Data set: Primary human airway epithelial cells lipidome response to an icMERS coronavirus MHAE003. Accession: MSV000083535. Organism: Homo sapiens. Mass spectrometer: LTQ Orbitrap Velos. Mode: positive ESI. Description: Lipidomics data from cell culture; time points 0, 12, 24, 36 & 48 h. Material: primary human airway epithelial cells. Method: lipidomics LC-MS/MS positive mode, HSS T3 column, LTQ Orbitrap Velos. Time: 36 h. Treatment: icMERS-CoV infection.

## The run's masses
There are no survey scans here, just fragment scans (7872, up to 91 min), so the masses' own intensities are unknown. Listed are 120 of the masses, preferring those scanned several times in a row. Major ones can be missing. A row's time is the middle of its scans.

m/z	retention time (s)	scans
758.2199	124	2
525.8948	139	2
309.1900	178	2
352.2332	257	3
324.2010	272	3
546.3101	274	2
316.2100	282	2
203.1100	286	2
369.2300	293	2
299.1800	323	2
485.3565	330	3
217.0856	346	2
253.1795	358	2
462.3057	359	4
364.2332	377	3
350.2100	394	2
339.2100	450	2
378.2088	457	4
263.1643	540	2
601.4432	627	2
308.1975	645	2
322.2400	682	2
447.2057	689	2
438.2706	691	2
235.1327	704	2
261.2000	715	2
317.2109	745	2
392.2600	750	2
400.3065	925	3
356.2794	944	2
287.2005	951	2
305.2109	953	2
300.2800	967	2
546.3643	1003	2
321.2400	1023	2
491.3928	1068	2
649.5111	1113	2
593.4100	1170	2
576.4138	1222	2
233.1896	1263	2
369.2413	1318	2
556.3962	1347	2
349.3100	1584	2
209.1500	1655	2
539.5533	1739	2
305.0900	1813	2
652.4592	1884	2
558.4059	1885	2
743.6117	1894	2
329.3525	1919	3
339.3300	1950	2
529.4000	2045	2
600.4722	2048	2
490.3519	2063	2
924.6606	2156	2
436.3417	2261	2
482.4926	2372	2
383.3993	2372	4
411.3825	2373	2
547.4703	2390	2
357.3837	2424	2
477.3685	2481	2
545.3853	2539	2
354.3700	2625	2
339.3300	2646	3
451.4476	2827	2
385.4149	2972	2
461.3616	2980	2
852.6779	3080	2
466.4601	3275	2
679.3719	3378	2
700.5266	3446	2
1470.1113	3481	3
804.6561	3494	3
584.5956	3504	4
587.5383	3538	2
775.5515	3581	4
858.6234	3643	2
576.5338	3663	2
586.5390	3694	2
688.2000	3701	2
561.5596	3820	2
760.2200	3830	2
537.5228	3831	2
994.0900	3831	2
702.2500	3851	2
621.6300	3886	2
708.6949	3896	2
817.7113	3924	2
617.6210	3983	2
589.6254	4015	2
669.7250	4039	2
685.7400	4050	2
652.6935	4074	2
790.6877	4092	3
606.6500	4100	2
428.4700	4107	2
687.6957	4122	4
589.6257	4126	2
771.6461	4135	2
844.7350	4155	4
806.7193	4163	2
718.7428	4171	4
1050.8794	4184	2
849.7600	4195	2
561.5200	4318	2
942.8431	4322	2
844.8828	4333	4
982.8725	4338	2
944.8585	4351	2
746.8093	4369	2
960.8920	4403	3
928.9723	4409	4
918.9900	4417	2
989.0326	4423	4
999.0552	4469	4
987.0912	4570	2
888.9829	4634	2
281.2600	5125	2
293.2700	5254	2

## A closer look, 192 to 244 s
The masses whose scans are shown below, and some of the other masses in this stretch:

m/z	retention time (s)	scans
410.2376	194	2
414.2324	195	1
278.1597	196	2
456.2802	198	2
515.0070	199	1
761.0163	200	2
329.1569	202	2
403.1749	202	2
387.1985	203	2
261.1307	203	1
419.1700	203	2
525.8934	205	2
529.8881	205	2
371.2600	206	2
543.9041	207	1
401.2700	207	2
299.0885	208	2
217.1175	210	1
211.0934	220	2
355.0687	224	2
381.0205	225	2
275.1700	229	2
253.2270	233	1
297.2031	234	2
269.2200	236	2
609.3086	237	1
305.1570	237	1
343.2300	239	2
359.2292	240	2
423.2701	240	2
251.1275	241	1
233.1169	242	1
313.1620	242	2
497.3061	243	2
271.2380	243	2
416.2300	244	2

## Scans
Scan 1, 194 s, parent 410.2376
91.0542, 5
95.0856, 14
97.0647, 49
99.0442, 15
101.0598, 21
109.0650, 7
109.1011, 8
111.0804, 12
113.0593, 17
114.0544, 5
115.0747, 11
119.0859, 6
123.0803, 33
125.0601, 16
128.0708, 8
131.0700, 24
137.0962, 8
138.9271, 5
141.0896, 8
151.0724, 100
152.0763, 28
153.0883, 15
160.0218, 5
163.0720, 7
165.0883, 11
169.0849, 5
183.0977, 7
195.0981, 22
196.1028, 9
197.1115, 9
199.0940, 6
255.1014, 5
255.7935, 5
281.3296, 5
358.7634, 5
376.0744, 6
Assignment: Low-mass fragments fit 125.0601 C7H9O2+, 119.0859 C9H11+, 109.1011 C8H13+, 95.0856 C7H11+.

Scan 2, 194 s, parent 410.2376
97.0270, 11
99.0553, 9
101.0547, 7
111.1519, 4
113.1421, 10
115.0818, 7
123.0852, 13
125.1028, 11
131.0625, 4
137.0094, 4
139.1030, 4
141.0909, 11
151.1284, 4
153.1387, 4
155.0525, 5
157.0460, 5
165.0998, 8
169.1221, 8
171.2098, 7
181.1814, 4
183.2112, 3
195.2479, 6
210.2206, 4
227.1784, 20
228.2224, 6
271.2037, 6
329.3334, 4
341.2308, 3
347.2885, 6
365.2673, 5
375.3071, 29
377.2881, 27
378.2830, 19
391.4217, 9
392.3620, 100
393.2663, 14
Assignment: Low-mass fragments fit 171.2098 C12H27+, 99.0553 C4H7N2O+.

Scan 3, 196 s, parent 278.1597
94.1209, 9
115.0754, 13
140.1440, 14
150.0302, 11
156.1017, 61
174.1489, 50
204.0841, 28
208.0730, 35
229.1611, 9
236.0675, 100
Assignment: Best ion formula, uncertain: C12H24NO6+. Another ion of the same compound would help confirm this.

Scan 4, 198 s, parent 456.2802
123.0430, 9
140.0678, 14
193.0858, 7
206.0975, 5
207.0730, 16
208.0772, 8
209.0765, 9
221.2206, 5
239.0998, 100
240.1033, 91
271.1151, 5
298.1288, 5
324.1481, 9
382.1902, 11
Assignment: Best ion formula, uncertain: C21H38N5O6+. This spectrum alone may not be enough to confirm it.
Fragment ions:
193.0858: C11H13O3+
206.0975: C15H12N+
207.0730: C5H11N4O5+
209.0765: C6H13N2O6+
239.0998: C6H15N4O6+
240.1033: C15H14NO2+
298.1288: C14H20NO6+

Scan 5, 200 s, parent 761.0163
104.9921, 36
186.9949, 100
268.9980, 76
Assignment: Reads as salt cluster ion (C18H27O18Na10+).

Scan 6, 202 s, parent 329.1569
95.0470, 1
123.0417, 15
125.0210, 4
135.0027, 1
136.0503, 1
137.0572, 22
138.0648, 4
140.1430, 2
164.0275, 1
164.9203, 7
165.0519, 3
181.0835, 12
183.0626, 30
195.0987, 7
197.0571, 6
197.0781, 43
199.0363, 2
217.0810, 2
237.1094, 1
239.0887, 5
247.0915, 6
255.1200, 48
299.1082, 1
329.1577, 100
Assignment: Likely formula C14H26O7 ([M+Na]+, ion C14H26NaO7+).
Fragment ions:
123.0417: C5H8NaO2+
125.0210: C4H6NaO3+
137.0572: C6H10NaO2+
165.0519: C7H10NaO3+
181.0835: C8H14NaO3+
183.0626: C7H12NaO4+
195.0987: C9H16NaO3+
197.0781: C8H14NaO4+
239.0887: C10H16NaO5+ (C4H10O2 lost)
255.1200: C11H20NaO5+ (C3H6O2 lost)
329.1577: C14H26NaO7+ precursor

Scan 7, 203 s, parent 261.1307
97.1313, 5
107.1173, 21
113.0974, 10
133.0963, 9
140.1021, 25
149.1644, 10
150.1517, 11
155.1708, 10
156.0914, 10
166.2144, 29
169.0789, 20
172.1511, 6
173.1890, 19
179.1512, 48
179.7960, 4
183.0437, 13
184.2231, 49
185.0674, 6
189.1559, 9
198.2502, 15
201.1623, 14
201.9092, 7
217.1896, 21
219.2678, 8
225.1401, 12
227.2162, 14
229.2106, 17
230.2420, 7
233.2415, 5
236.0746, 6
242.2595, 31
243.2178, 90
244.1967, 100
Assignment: Low-mass fragments fit 133.0963 C5H13N2O2+.

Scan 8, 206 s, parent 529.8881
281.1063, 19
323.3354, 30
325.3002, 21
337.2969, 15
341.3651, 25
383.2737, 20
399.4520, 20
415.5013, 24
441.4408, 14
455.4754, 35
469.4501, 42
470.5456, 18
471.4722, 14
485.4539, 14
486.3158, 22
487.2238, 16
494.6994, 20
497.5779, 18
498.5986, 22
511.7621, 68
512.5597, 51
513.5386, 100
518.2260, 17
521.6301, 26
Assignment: Reads as inorganic or metal-containing ion. This scan alone may not settle the call.

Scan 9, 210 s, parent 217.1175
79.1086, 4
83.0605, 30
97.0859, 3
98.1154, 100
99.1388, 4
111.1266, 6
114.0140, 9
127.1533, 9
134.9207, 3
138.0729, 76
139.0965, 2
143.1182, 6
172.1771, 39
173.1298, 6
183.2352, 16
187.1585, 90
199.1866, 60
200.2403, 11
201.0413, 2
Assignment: Low-mass fragments fit 143.1182 C7H15N2O+, 83.0605 C4H7N2+.

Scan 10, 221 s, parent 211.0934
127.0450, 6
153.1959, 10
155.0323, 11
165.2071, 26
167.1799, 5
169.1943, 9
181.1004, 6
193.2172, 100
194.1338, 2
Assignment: Best ion formula, uncertain: C9H16NaO4+. Another ion of the same compound would help confirm this. Much of the strong signal is not assigned to this ion.

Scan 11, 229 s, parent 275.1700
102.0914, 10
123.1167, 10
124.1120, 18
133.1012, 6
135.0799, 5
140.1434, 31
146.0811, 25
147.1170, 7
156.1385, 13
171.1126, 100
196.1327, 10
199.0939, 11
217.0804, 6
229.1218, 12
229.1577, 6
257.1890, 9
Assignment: Low-mass fragments fit 146.0811 C6H12NO3+. Ranked ion formulas (unconfirmed): C11H23N4O4+ 0.42.

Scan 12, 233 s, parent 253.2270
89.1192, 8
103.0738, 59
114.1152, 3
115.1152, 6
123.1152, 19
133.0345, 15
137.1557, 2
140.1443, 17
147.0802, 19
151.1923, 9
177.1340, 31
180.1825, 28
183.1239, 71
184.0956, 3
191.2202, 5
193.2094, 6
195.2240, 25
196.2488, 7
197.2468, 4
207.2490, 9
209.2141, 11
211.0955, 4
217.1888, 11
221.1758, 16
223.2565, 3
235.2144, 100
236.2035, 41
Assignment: Likely formula C15H28N2O ([M+H]+, ion C15H29N2O+). Much of the strong signal is not assigned to this ion.

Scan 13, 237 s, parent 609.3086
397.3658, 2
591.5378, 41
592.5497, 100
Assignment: Best ion formula, uncertain: C26H50NaO14+. Another ion of the same compound would help confirm this. Much of the strong signal is not assigned to this ion.

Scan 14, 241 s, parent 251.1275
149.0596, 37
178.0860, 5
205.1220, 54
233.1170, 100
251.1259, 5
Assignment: Likely formula C14H18O4 ([M+H]+, ion C14H19O4+). Class: Organooxygen compounds.
Fragment ions:
149.0596: C9H9O2+
205.1220: C13H17O2+ (CH2O2 lost)
233.1170: C14H17O3+ (H2O lost)
251.1259: C14H19O4+ precursor
Chance of each structure for C14H18O4 [M+H]+:
5-(4-ethoxyphenyl)-3-methyl-5-oxopentanoic acid, CCOc1ccc(C(=O)CC(C)CC(=O)O)cc1 0.22
6-(4-ethoxyphenyl)-6-oxohexanoic acid, CCOc1ccc(C(=O)CCCCC(=O)O)cc1 0.17
not listed 0.61

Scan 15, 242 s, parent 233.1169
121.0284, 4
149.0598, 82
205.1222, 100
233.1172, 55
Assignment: Elutes with scan 14, and together they fit one molecule, C14H18O4, as [M+H]+ there and [M+H-H2O]+ here. The ion is then C14H17O3+.
Fragment ions:
121.0284: C7H5O2+
149.0598: C9H9O2+ (C5H8O lost)
205.1222: C13H17O2+ (CO lost)
233.1172: C14H17O3+ precursor

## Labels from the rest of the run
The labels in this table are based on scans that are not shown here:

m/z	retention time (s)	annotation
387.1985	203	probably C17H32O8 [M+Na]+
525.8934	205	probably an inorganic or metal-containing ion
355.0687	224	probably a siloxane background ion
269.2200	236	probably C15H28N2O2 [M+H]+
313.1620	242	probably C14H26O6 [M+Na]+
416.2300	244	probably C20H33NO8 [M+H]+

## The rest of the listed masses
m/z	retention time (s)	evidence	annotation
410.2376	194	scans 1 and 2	not assigned
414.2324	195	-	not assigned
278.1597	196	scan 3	tentatively C12H24NO6+
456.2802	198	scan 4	tentatively C21H38N5O6+
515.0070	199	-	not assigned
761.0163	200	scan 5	probably a salt cluster ion
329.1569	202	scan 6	probably C14H26O7 [M+Na]+
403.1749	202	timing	probably [M+K]+ of the molecule that gives 387.1985 (C17H32O8)
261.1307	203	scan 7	not assigned
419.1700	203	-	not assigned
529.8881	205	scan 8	probably an inorganic or metal-containing ion
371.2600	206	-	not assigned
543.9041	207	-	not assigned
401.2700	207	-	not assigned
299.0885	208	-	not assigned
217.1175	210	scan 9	not assigned
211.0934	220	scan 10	tentatively C9H16NaO4+ (the spectrum may be mixed)
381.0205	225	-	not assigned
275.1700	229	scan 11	not assigned
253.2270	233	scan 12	probably C15H28N2O [M+H]+ (the spectrum may be mixed)
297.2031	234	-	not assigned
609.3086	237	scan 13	tentatively C26H50NaO14+ (the spectrum may be mixed)
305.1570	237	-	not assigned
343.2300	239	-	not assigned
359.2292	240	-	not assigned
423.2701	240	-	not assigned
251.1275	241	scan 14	probably C14H18O4 [M+H]+
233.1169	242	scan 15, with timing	probably [M+H-H2O]+ of the molecule that gives 251.1275 (C14H18O4)
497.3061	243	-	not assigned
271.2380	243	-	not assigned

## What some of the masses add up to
- At 203 s, 2 masses probably come from one molecule, C17H32O8: 387.1985 [M+Na]+ and 403.1749 [M+K]+.
- At 241 s, 2 masses probably come from one molecule, C14H18O4: 251.1275 [M+H]+ and 233.1169 [M+H-H2O]+.